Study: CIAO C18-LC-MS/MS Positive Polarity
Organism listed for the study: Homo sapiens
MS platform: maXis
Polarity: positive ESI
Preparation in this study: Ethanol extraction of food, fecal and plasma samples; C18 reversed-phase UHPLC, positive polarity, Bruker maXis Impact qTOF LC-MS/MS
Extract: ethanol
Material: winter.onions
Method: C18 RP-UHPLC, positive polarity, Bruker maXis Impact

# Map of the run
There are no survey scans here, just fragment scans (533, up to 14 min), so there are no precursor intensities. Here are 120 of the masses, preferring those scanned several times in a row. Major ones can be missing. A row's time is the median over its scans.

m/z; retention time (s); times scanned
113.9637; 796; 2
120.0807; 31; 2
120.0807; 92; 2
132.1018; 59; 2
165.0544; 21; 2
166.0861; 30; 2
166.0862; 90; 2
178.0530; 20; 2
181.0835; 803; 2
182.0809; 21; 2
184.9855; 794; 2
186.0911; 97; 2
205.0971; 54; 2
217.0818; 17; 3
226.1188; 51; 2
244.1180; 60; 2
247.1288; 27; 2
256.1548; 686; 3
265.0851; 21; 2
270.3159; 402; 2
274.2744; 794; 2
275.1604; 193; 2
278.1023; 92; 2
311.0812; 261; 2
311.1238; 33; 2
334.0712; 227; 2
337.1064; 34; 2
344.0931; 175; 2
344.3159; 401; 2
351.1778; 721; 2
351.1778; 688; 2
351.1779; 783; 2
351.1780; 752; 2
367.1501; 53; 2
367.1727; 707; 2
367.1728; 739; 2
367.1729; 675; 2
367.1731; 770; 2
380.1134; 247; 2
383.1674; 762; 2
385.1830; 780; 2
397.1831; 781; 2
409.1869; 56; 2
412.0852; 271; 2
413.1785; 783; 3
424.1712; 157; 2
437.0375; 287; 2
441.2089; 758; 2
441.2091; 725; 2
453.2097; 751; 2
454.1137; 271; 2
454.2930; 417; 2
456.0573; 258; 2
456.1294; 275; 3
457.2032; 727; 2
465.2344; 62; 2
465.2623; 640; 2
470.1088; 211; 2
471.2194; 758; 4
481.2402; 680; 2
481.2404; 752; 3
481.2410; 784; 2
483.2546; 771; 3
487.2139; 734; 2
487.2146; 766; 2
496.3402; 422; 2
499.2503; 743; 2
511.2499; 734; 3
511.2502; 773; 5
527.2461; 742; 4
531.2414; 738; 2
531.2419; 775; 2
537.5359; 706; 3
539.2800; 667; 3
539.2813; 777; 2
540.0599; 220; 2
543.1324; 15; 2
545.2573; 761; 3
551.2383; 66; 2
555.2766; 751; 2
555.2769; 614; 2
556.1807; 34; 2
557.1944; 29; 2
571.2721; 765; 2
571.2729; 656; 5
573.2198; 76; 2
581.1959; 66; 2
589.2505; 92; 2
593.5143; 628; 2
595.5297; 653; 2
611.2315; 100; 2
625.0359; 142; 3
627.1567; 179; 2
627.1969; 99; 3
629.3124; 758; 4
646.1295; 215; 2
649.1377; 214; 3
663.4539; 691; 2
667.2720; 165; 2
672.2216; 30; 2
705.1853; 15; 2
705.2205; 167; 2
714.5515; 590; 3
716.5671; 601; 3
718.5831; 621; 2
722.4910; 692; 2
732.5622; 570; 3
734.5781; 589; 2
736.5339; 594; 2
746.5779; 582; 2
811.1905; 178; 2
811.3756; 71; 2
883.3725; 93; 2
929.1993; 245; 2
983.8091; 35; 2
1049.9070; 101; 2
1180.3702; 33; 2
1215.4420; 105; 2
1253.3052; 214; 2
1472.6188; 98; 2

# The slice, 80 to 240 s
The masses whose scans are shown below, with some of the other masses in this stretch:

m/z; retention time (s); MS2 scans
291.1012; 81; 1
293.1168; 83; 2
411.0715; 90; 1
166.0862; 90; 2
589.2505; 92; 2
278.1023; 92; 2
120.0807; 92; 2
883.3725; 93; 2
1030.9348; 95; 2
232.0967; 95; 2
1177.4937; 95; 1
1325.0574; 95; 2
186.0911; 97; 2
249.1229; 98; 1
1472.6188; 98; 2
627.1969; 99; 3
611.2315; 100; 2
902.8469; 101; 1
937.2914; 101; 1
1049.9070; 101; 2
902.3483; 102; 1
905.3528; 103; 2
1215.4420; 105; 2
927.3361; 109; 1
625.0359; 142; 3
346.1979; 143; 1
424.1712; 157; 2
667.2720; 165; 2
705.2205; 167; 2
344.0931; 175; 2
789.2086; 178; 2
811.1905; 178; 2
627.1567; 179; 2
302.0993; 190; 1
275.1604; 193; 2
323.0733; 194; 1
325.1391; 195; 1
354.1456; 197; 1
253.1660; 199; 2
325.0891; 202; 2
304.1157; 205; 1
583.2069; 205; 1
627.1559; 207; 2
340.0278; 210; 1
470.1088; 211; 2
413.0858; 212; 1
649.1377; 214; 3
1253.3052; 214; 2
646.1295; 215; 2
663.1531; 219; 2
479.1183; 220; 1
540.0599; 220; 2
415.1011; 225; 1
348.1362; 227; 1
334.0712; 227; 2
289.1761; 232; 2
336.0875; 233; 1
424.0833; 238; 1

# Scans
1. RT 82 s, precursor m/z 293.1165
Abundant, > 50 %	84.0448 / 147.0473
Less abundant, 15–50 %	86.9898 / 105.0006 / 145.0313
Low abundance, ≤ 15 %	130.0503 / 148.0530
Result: [M+H]+ of C11H20N2O5S, probably CCCSCC(NC(=O)CCC(N)C(=O)O)C(=O)O. Estimated probability 0.73. Class: Carboxylic acids and derivatives.
Peak assignments: 84.0448: C4H6NO+ | 86.9898: C3H3OS+ | 105.0006: C3H5O2S+ | 130.0503: C5H8NO3+ | 145.0313: C6H9O2S+ | 147.0473: C6H11O2S+
Chance of each structure for C11H20N2O5S [M+H]+: CCCSCC(NC(=O)CCC(N)C(=O)O)C(=O)O, p=0.73 | something else, p=0.27

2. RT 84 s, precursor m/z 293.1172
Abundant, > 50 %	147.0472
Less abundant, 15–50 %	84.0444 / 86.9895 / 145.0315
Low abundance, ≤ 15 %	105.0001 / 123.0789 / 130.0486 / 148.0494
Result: [M+H]+ of C11H20N2O5S, probably CCCSCC(NC(=O)CCC(N)C(=O)O)C(=O)O. Estimated probability 0.73. Class: Carboxylic acids and derivatives.
Peak assignments: 84.0444: C4H6NO+ | 86.9895: C3H3OS+ | 105.0001: C3H5O2S+ | 145.0315: C6H9O2S+ | 147.0472: C6H11O2S+
Chance of each structure for C11H20N2O5S [M+H]+: CCCSCC(NC(=O)CCC(N)C(=O)O)C(=O)O, p=0.73 | something else, p=0.27

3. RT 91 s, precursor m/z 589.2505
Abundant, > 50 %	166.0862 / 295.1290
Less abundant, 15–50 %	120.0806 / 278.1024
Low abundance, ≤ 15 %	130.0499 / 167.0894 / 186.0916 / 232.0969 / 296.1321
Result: Ion formula C28H37N4O10+; adduct and structure open. Estimated probability 1.00. Class: Carboxylic acids and derivatives.
Peak assignments: 120.0806: C8H10N+ | 130.0499: C5H8NO3+ | 166.0862: C9H12NO2+ | 186.0916: C12H12NO+ | 232.0969: C13H14NO3+ | 278.1024: C14H16NO5+ | 295.1290: C14H19N2O5+

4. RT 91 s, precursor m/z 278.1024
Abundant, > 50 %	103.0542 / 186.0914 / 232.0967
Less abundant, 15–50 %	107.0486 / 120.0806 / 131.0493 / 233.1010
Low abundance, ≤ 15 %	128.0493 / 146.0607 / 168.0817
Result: Ion formula C14H16NO5+; adduct and structure open. Estimated probability 1.00. Class: Carboxylic acids and derivatives.
Peak assignments: 103.0542: C8H7+ | 107.0486: C7H7O+ | 120.0806: C8H10N+ | 128.0493: C9H6N+ | 131.0493: C9H7O+ | 146.0607: C9H8NO+ | 168.0817: C12H10N+ | 186.0914: C12H12NO+ | 232.0967: C13H14NO3+

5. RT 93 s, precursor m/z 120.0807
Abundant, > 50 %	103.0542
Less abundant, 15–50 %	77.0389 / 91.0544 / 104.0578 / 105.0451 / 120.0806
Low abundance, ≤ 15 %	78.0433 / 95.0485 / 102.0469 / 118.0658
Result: Ion formula C8H10N+; adduct and structure open. May be an in-source fragment. Estimated probability 1.00.
Peak assignments: 77.0389: C6H5+ | 91.0544: C7H7+ | 102.0469: C8H6+• | 103.0542: C8H7+ | 120.0806: C8H10N+ precursor

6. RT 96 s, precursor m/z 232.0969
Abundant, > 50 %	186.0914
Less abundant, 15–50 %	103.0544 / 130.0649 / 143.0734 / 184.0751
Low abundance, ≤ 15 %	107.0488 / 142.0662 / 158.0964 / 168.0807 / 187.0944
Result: Ion formula C13H14NO3+; adduct and structure open. Estimated probability 1.00. Class: Carboxylic acids and derivatives.
Peak assignments: 103.0544: C8H7+ | 107.0488: C7H7O+ | 130.0649: C9H8N+ | 143.0734: C10H9N+• | 158.0964: C11H12N+ | 168.0807: C12H10N+ | 184.0751: C12H10NO+ | 186.0914: C12H12NO+

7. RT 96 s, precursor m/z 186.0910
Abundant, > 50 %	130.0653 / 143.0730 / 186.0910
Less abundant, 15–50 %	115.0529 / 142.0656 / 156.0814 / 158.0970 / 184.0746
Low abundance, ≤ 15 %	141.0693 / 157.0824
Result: Likely formula C12H11NO ([M+H]+, ion C12H12NO+). Estimated probability 0.85.
Peak assignments: 130.0653: C9H8N+ | 141.0693: C11H9+ | 142.0656: C10H8N+ | 143.0730: C10H9N+• | 156.0814: C11H10N+ | 158.0970: C11H12N+ | 186.0910: C12H12NO+ precursor

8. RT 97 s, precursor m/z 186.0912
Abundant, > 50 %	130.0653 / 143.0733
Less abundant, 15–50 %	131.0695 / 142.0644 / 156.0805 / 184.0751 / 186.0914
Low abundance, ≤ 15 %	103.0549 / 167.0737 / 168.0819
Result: Likely formula C12H11NO ([M+H]+, ion C12H12NO+). Estimated probability 0.86.
Peak assignments: 103.0549: C8H7+ | 130.0653: C9H8N+ | 142.0644: C10H8N+ | 143.0733: C10H9N+• | 156.0805: C11H10N+ | 186.0914: C12H12NO+ precursor

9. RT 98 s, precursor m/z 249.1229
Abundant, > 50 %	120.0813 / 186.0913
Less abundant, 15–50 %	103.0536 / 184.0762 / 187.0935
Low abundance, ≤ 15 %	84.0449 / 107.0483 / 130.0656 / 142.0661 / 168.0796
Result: Ion formula probably C13H17N2O3+. Another ion of the same compound would help confirm this. Estimated probability 0.79.
Peak assignments: 84.0449: C4H6NO+ | 103.0536: C8H7+ | 107.0483: C7H7O+ | 120.0813: C8H10N+ | 130.0656: C9H8N+ | 184.0762: C12H10NO+ | 186.0913: C12H12NO+

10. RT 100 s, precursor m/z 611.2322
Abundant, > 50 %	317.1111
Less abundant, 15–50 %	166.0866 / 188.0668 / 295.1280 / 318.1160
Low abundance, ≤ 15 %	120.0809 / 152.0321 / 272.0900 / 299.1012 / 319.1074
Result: Ion formula C28H36N4NaO10+; adduct and structure open. Estimated probability 0.98. Class: Carboxylic acids and derivatives.
Peak assignments: 120.0809: C8H10N+ | 152.0321: C5H7NNaO3+ | 166.0866: C9H12NO2+ | 188.0668: C6H10N3O4+ | 272.0900: C13H15NNaO4+ | 295.1280: C14H19N2O5+ | 299.1012: C14H16N2NaO4+ | 317.1111: C14H18N2NaO5+ | 319.1074: C19H15N2O3+

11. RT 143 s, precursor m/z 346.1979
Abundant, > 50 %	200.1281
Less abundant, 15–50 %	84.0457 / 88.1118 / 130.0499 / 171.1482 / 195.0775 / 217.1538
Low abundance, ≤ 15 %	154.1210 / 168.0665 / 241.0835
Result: By mass alone: 130.0499 C5H8NO3+, 88.1118 C5H14N+.

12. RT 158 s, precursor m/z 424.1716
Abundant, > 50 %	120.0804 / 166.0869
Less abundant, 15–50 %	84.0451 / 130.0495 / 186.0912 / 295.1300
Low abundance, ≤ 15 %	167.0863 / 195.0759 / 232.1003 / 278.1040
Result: Likely formula C19H25N3O8 ([M+H]+, ion C19H26N3O8+). Estimated probability 0.99. Class: Carboxylic acids and derivatives.
Peak assignments: 84.0451: C4H6NO+ | 120.0804: C8H10N+ | 130.0495: C5H8NO3+ | 166.0869: C9H12NO2+ | 167.0863: C13H11+ | 186.0912: C12H12NO+ | 195.0759: C9H11N2O3+ | 232.1003: C16H12N2+• | 278.1040: C17H14N2O2+•
Chance of each structure for C19H25N3O8 [M+H]+: NC(CCC(=O)NC(CCC(=O)NC(Cc1ccccc1)C(=O)O)C(=O)O)C(=O)O (in silico), p=0.17 | NC(CCC(=O)NC(CCC(=O)O)C(=O)NC(Cc1ccccc1)C(=O)O)C(=O)O (in silico), p=0.03 | something else, p=0.80

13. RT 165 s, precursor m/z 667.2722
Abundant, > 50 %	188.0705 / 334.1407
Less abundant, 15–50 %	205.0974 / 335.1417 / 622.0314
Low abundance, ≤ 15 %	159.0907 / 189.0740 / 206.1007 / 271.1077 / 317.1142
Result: Ion formula C32H39N6O10+; adduct and structure open. Estimated probability 1.00. Class: Carboxylic acids and derivatives.
Peak assignments: 159.0907: C10H11N2+ | 188.0705: C11H10NO2+ | 205.0974: C11H13N2O2+ | 271.1077: C15H15N2O3+ | 334.1407: C16H20N3O5+

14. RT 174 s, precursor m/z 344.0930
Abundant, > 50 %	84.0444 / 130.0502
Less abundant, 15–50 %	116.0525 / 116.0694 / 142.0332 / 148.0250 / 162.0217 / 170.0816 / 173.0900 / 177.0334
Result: By mass alone: 170.0816 C8H12NO3+, 130.0502 C5H8NO3+, 84.0444 C4H6NO+.

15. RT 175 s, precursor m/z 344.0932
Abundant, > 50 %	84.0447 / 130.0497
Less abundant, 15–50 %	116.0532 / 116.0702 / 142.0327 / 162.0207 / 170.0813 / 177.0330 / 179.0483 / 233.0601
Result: By mass alone: 130.0497 C5H8NO3+, 116.0702 C5H10NO2+, 84.0447 C4H6NO+.

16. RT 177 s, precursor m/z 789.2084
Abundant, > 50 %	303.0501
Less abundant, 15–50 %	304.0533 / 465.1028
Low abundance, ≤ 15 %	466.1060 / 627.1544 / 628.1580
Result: Ion formula C33H41O22+; adduct and structure open. Estimated probability 0.99. Class: Flavonoids.
Peak assignments: 303.0501: C15H11O7+ | 465.1028: C21H21O12+ | 627.1544: C27H31O17+

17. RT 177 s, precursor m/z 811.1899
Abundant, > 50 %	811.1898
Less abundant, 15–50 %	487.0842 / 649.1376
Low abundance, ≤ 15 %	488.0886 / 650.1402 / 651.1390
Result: Likely formula C33H40O22 ([M+Na]+, ion C33H40NaO22+). Estimated probability 0.97. Class: Flavonoids.
Peak assignments: 487.0842: C21H20NaO12+ | 649.1376: C27H30NaO17+ | 811.1898: C33H40NaO22+ precursor
Chance of each structure for C33H40O22 [M+Na]+: O=c1c(OC2OC(CO)C(O)C(O)C2O)c(-c2ccc(O)c(O)c2)oc2cc(OC3OC(COC4OC(CO)C(O)C(O)C4O)C(O)C(O)C3O)cc(O)c12, p=0.06 | O=c1cc2oc(-c3cc(O)c(O)c(OC4OC(CO)C(O)C(O)C4O)c3)c(OC3OC(CO)C(O)C(O)C3O)cc-2c(OC2OC(CO)C(O)C(O)C2O)c1, p=0.05 | something else, p=0.89

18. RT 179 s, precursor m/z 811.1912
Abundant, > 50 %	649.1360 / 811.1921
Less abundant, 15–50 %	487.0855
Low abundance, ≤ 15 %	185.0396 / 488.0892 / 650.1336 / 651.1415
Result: Likely formula C33H40O22 ([M+Na]+, ion C33H40NaO22+). Estimated probability 0.97. Class: Flavonoids.
Peak assignments: 487.0855: C21H20NaO12+ | 649.1360: C27H30NaO17+ | 650.1336: C25H30O20+• | 811.1921: C33H40NaO22+ precursor
Chance of each structure for C33H40O22 [M+Na]+: O=c1c(OC2OC(CO)C(O)C(O)C2O)c(-c2ccc(O)c(O)c2)oc2cc(OC3OC(COC4OC(CO)C(O)C(O)C4O)C(O)C(O)C3O)cc(O)c12, p=0.06 | O=c1cc2oc(-c3cc(O)c(O)c(OC4OC(CO)C(O)C(O)C4O)c3)c(OC3OC(CO)C(O)C(O)C3O)cc-2c(OC2OC(CO)C(O)C(O)C2O)c1, p=0.05 | something else, p=0.89

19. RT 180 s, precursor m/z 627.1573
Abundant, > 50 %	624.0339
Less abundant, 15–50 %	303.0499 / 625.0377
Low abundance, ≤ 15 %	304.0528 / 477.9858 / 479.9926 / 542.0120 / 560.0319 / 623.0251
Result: Ion formula probably C27H31O17+. Much of the strong signal is not assigned to this ion.

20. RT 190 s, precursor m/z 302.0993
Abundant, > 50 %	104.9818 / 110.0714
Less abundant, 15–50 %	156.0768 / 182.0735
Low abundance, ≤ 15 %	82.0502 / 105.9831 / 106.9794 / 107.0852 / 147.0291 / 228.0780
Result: By mass alone: 156.0768 C6H10N3O2+, 147.0291 C5H7O5+, 110.0714 C5H8N3+.

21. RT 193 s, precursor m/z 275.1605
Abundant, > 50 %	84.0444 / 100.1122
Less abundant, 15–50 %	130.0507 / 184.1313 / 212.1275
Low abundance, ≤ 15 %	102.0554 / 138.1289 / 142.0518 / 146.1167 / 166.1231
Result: Likely formula C12H22N2O5 ([M+H]+, ion C12H23N2O5+). Estimated probability 0.96. Class: Carboxylic acids and derivatives.
Peak assignments: 84.0444: C4H6NO+ | 100.1122: C6H14N+ | 102.0554: C4H8NO2+ | 130.0507: C5H8NO3+ | 146.1167: C7H16NO2+ | 166.1231: C10H16NO+ | 212.1275: C11H18NO3+
Chance of each structure for C12H22N2O5 [M+H]+: CCCCCC(NC(=O)CCC(N)C(=O)O)C(=O)O (in silico), p=0.11 | something else, p=0.89

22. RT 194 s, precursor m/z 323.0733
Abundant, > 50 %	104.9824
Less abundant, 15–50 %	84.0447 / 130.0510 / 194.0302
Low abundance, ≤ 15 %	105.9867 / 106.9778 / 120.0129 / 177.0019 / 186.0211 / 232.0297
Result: [M+H]+ of C11H18N2O5S2, probably gamma-glutamyl-S-allylmercaptocysteine, C=CCSSCC(NC(=O)CCC(N)C(=O)O)C(=O)O. Estimated probability 0.75. Class: Carboxylic acids and derivatives.
Peak assignments: 84.0447: C4H6NO+ | 186.0211: C7H8NO3S+ | 194.0302: C6H12NO2S2+
Chance of each structure for C11H18N2O5S2 [M+H]+: gamma-glutamyl-S-allylmercaptocysteine, C=CCSSCC(NC(=O)CCC(N)C(=O)O)C(=O)O, p=0.75 | something else, p=0.25

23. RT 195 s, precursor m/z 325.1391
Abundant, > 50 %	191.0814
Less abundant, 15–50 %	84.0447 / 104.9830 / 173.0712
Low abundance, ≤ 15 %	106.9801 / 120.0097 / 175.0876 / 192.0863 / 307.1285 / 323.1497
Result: Ion formula probably C15H21N2O6+. Estimated probability 0.87.
Peak assignments: 84.0447: C4H6NO+ | 173.0712: C10H9N2O+ | 175.0876: C10H11N2O+ | 191.0814: C10H11N2O2+ | 307.1285: C15H19N2O5+
Chance of each structure for C15H20N2O6 [M+H]+: Quinoxalinedione + 2Methyl +, Cc1cc2[nH]c(=O)c(=O)n(CC(O)C(O)C(O)CO)c2cc1C, p=0.36 | Cc1cc2[nH]c(=O)c(=O)n(C(O)C(O)C(O)CCO)c2cc1C (in silico), p=0.06 | something else, p=0.58

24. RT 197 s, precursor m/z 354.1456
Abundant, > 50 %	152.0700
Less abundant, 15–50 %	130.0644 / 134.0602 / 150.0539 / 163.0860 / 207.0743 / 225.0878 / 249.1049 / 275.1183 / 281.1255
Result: Likely formula C19H19N3O4 ([M+H]+, ion C19H20N3O4+). Estimated probability 0.84.
Peak assignments: 130.0644: C9H8N+ | 134.0602: C8H8NO+ | 152.0700: C8H10NO2+ | 163.0860: C9H11N2O+ | 225.0878: C10H13N2O4+ | 275.1183: C18H15N2O+
Chance of each structure for C19H19N3O4 [M+H]+: Cc1ncc(CO)c(C2NC(C(=O)O)Cc3c2[nH]c2ccccc32)c1O, p=0.46 | Cc1ncc(CO)c(C=NC(Cc2c[nH]c3ccccc23)C(=O)O)c1O, p=0.09 | O=C(O)C1=CC(=CC=NC(Cc2c[nH]c3ccccc23)C(=O)O)CCN1, p=0.03 | something else, p=0.42

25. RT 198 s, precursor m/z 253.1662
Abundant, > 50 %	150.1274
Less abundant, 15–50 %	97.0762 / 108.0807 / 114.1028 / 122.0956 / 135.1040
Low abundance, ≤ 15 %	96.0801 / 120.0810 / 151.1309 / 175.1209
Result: Formula candidates: C12H21N4O2+, score 0.13. By mass alone: 150.1274 C10H16N+, 120.0810 C8H10N+, 114.1028 C5H12N3+, 108.0807 C7H10N+, 97.0762 C5H9N2+.

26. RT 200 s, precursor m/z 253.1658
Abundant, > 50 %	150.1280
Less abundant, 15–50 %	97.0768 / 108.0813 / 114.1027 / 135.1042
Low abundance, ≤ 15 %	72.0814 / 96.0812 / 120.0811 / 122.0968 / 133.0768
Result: Formula candidates: C12H21N4O2+, score 0.61. Assuming C12H21N4O2+: assigned product ions: 150.1280 C10H16N+, 133.0768 C8H9N2+, 122.0968 C8H12N+, 120.0811 C8H10N+, 114.1027 C5H12N3+, 108.0813 C7H10N+, 97.0768 C5H9N2+, 96.0812 C6H10N+, 72.0814 C4H10N+.

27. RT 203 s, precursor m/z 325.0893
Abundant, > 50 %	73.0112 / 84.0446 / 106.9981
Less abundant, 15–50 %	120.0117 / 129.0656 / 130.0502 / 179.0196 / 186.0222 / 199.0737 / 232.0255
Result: Likely formula C11H20N2O5S2 ([M+H]+, ion C11H21N2O5S2+). Estimated probability 0.97. Class: Carboxylic acids and derivatives.
Peak assignments: 73.0112: C3H5S+ | 84.0446: C4H6NO+ | 120.0117: C3H6NO2S+ | 129.0656: C5H9N2O2+ | 130.0502: C5H8NO3+ | 179.0196: C6H11O2S2+ | 186.0222: C7H8NO3S+
Chance of each structure for C11H20N2O5S2 [M+H]+: CCCSSCC(NC(=O)CCC(N)C(=O)O)C(=O)O (in silico), p=0.21 | something else, p=0.79

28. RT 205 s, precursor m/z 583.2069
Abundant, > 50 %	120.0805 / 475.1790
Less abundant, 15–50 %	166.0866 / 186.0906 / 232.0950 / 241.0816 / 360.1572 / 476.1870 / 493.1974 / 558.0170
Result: By mass alone: 166.0866 C9H12NO2+, 120.0805 C8H10N+.

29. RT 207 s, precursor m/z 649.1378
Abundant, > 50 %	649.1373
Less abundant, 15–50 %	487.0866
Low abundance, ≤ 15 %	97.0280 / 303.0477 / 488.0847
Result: Likely Quercetin-3,4'-O-di-beta-glucoside, O=c1c(OC2OC(CO)C(O)C(O)C2O)c(-c2ccc(OC3OC(CO)C(O)C(O)C3O)c(O)c2)oc2cc(O)cc(O)c12 or a close isomer (C27H30O17, [M+Na]+). Estimated probability 0.78.
Peak assignments: 97.0280: C5H5O2+ | 303.0477: C13H12NaO7+ | 487.0866: C23H19O12+ | 649.1373: C27H30NaO17+ precursor

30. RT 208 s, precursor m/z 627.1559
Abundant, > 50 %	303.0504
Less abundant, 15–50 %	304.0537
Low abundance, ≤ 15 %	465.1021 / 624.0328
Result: Ion formula C27H31O17+; adduct and structure open. Estimated probability 0.99. Class: Flavonoids.
Peak assignments: 303.0504: C15H11O7+ | 465.1021: C21H21O12+
Chance of each structure: Delphinidin 3,5-diglucoside, OCC1OC(Oc2cc3c(OC4OC(CO)C(O)C(O)C4O)cc(O)cc3[o+]c2-c2cc(O)c(O)c(O)c2)C(O)C(O)C1O as [M]+, p=0.14 | q-Gal-glu, O=c1c(OC2OC(CO)C(O)C(O)C2O)c(-c2ccc(O)c(O)c2)oc2cc(OC3OC(CO)C(O)C(O)C3O)cc(O)c12 as [M+H]+, p=0.08 | something else, p=0.78

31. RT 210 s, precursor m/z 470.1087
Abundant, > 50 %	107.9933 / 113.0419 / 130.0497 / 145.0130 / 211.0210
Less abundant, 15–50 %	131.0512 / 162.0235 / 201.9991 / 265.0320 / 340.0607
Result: By mass alone: 145.0130 C5H5O5+, 130.0497 C5H8NO3+.

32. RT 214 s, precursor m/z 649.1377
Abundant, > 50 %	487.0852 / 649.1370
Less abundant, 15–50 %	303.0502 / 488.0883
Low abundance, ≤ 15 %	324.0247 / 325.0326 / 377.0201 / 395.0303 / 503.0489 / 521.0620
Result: [M+Na]+ of C27H30O17; a weak lead is q-Gal-glu, O=c1c(OC2OC(CO)C(O)C(O)C2O)c(-c2ccc(O)c(O)c2)oc2cc(OC3OC(CO)C(O)C(O)C3O)cc(O)c12 or something close to it. Estimated probability 0.52. Class: Flavonoids.
Peak assignments: 303.0502: C15H11O7+ | 325.0326: C15H10NaO7+ | 487.0852: C21H20NaO12+ | 649.1370: C27H30NaO17+ precursor
Chance of each structure for C27H30O17 [M+Na]+: q-Gal-glu, O=c1c(OC2OC(CO)C(O)C(O)C2O)c(-c2ccc(O)c(O)c2)oc2cc(OC3OC(CO)C(O)C(O)C3O)cc(O)c12, p=0.10 | something else, p=0.90

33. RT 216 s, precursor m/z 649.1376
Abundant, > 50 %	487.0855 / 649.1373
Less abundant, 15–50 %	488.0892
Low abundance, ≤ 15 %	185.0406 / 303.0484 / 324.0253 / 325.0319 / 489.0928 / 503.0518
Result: [M+Na]+ of C27H30O17; a weak lead is q-Gal-glu, O=c1c(OC2OC(CO)C(O)C(O)C2O)c(-c2ccc(O)c(O)c2)oc2cc(OC3OC(CO)C(O)C(O)C3O)cc(O)c12 or something close to it. Estimated probability 0.52. Class: Flavonoids.
Peak assignments: 303.0484: C13H12NaO7+ | 325.0319: C15H10NaO7+ | 487.0855: C21H20NaO12+ | 649.1373: C27H30NaO17+ precursor

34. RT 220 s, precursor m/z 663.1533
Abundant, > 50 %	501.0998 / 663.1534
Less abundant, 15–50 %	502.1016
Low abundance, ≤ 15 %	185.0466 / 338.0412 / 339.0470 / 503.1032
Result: Isorhamnetin-3,7-di-O-glucoside, COc1cc(-c2oc3cc(OC4OC(CO)C(O)C(O)C4O)cc(O)c3c(=O)c2OC2OC(CO)C(O)C(O)C2O)ccc1O or a close isomer (C28H32O17, [M+Na]+). Estimated probability 0.94. Class: Flavonoids.
Peak assignments: 338.0412: C18H10O7+• | 339.0470: C16H12NaO7+ | 501.0998: C22H22NaO12+ | 663.1534: C28H32NaO17+ precursor
Chance of each structure for C28H32O17 [M+Na]+: Isorhamnetin-3,7-di-O-glucoside, COc1cc(-c2oc3cc(OC4OC(CO)C(O)C(O)C4O)cc(O)c3c(=O)c2OC2OC(CO)C(O)C(O)C2O)ccc1O, p=0.11 | COc1ccc(-c2cc(=O)c3c(O)c(OC4OC(CO)C(O)C(O)C4O)c(O)c(OC4OC(CO)C(O)C(O)C4O)c3o2)cc1, p=0.05 | COc1cc(-c2oc3cc(O)cc(O)c3c(=O)c2OC2OC(CO)C(O)C(O)C2O)ccc1OC1OC(CO)C(O)C(O)C1O, p=0.04 | something else, p=0.80

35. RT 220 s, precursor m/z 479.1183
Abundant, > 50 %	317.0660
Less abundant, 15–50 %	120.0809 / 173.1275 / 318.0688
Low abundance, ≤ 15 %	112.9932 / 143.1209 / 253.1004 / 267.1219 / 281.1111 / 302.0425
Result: Losses from the precursor: C6H10O5 to 317.0660. By mass alone: 120.0809 C8H10N+.

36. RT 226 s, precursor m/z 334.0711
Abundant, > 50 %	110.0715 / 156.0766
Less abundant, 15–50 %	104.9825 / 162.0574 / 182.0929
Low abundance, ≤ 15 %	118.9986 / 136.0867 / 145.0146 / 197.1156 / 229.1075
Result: By mass alone: 156.0766 C6H10N3O2+, 136.0867 C7H10N3+, 110.0715 C5H8N3+.

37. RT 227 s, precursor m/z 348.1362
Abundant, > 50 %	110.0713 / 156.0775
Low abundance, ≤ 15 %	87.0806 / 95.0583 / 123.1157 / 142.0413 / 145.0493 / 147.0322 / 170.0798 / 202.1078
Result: By mass alone: 110.0713 C5H8N3+, 87.0806 C5H11O+.

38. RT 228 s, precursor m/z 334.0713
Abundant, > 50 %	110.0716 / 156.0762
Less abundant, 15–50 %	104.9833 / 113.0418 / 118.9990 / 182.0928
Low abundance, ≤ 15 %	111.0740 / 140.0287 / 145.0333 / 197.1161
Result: By mass alone: 110.0716 C5H8N3+.

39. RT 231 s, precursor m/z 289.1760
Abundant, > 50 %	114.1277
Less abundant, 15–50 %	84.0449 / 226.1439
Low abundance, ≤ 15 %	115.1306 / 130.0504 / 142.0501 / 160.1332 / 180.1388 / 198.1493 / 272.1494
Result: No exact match. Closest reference: gamma-Glutamylleucine, CC(C)CC(NC(=O)CCC(N)C(=O)O)C(=O)O ([M+H]+ 261.1445), shifted by +28.0313 (+C2H4). So [M+H]+ of C13H24N2O5. The formula is firmer than the structure.
Peak assignments: 84.0449: C4H6NO+ | 114.1277: C7H16N+ | 130.0504: C5H8NO3+ | 142.0501: C6H8NO3+ | 160.1332: C8H18NO2+ | 180.1388: C11H18NO+ | 198.1493: C11H20NO2+ | 226.1439: C12H20NO3+

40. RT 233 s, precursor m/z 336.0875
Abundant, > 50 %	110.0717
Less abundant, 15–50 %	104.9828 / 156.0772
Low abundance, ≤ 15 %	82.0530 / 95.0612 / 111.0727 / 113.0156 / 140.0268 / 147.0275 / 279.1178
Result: By mass alone: 156.0772 C6H10N3O2+, 110.0717 C5H8N3+.

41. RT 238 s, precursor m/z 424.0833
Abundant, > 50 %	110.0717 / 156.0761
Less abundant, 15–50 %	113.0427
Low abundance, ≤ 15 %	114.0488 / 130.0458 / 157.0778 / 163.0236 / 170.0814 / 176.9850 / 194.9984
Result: By mass alone: 170.0814 C8H12NO3+, 110.0717 C5H8N3+.

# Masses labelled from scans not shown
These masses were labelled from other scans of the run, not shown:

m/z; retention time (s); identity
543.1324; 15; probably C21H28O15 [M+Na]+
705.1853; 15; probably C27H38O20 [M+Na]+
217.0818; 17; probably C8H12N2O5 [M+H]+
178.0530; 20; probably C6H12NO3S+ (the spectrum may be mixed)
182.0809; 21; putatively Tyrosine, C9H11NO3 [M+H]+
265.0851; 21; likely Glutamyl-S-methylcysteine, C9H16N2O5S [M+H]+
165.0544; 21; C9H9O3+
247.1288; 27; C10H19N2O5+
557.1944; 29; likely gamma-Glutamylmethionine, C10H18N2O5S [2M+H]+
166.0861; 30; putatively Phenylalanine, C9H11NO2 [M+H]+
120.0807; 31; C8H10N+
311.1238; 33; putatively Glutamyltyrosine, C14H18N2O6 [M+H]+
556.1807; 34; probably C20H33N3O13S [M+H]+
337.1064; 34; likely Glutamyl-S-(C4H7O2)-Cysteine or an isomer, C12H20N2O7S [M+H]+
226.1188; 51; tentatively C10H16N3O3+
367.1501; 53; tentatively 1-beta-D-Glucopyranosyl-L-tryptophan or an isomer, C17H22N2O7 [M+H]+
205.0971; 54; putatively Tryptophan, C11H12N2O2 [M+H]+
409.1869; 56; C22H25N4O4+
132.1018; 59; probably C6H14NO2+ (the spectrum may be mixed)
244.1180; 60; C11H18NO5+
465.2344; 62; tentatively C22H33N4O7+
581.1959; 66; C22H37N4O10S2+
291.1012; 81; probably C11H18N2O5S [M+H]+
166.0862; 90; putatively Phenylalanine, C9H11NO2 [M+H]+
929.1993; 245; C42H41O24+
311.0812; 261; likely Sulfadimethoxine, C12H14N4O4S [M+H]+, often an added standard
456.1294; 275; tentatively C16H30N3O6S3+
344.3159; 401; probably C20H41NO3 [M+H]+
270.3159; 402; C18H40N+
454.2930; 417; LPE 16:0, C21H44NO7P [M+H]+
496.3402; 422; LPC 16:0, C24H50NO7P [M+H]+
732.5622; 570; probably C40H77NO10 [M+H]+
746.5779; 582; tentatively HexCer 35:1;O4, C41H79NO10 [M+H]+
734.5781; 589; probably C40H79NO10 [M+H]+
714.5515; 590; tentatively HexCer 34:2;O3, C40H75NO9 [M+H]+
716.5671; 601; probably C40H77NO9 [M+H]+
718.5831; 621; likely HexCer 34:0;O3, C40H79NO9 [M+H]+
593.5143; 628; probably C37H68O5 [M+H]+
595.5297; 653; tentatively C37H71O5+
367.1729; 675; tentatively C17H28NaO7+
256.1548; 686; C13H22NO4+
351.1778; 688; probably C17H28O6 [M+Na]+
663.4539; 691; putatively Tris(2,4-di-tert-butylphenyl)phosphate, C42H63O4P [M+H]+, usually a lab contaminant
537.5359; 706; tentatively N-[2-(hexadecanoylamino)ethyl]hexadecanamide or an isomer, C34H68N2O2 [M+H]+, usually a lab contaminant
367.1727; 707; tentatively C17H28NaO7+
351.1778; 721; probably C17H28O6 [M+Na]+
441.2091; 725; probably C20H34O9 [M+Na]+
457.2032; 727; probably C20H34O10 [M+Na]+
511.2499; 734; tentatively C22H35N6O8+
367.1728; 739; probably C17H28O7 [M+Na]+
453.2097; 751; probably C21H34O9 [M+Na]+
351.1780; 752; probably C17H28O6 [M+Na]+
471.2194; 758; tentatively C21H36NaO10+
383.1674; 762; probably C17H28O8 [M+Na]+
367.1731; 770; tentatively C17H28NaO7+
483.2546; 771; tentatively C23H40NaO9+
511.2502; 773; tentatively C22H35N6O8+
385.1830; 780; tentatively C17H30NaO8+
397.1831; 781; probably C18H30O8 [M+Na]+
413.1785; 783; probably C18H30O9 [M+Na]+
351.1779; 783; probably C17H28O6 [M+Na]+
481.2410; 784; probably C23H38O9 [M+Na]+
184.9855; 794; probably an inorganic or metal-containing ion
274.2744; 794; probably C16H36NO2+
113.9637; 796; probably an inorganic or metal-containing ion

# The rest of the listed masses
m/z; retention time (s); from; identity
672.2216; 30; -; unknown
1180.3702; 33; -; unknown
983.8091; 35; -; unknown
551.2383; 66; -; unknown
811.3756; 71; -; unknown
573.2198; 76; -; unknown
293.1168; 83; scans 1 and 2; likely CCCSCC(NC(=O)CCC(N)C(=O)O)C(=O)O, C11H20N2O5S [M+H]+
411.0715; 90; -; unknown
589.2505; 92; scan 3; C28H37N4O10+
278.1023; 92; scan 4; C14H16NO5+
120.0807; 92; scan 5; C8H10N+
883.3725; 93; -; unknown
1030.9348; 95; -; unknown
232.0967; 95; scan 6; C13H14NO3+
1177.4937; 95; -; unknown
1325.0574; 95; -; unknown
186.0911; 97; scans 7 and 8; probably C12H11NO [M+H]+
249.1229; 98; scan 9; tentatively C13H17N2O3+
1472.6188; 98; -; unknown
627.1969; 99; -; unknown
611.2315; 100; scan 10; C28H36N4NaO10+
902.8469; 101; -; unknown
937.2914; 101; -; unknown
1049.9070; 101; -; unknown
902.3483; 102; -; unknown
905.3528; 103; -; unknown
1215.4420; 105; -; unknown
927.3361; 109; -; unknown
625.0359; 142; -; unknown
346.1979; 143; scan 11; unknown
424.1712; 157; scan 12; probably C19H25N3O8 [M+H]+
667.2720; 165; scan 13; C32H39N6O10+
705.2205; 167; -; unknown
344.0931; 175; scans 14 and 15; unknown
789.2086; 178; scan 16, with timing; probably [M+H]+ of the molecule that gives 811.1905 (C33H40O22)
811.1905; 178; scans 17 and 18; probably C33H40O22 [M+Na]+
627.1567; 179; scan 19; tentatively C27H31O17+ (the spectrum may be mixed)
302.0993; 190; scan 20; unknown
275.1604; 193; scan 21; probably C12H22N2O5 [M+H]+
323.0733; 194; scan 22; likely gamma-glutamyl-S-allylmercaptocysteine, C11H18N2O5S2 [M+H]+
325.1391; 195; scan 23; tentatively C15H21N2O6+
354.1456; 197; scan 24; probably C19H19N3O4 [M+H]+
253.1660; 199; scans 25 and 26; unknown
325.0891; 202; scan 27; probably C11H20N2O5S2 [M+H]+
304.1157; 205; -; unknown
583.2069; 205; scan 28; unknown
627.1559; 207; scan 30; C27H31O17+
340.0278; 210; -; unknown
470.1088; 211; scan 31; unknown
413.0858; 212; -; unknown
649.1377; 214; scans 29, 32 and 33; likely Quercetin-3,4'-O-di-beta-glucoside or an isomer, C27H30O17 [M+Na]+
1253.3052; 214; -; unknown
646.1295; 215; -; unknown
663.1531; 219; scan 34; Isorhamnetin-3,7-di-O-glucoside or an isomer, C28H32O17 [M+Na]+
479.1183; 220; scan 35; unknown
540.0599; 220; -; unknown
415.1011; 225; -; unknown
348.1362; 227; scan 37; unknown
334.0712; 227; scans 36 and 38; unknown
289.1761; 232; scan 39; probably C13H24N2O5 [M+H]+
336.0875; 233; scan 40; unknown
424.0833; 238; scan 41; unknown
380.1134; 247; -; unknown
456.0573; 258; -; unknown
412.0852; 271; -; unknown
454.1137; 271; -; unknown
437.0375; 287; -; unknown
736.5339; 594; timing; probably [M+Na]+ of the molecule that gives 714.5515 (tentatively HexCer 34:2;O3)
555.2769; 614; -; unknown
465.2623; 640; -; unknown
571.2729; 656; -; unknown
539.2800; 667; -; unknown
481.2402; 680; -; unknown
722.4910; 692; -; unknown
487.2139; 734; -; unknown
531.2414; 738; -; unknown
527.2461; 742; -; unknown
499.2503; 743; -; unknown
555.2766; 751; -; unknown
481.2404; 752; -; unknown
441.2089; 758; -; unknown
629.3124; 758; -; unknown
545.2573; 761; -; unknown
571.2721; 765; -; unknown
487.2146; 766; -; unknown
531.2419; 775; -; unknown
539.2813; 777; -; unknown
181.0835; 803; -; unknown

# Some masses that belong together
- At 178 s, 2 masses probably come from one molecule, C33H40O22: 811.1905 [M+Na]+ and 789.2086 [M+H]+.
- At 590 s, 2 masses probably come from one molecule, tentatively HexCer 34:2;O3 (C40H75NO9): 714.5515 [M+H]+ and 736.5339 [M+Na]+.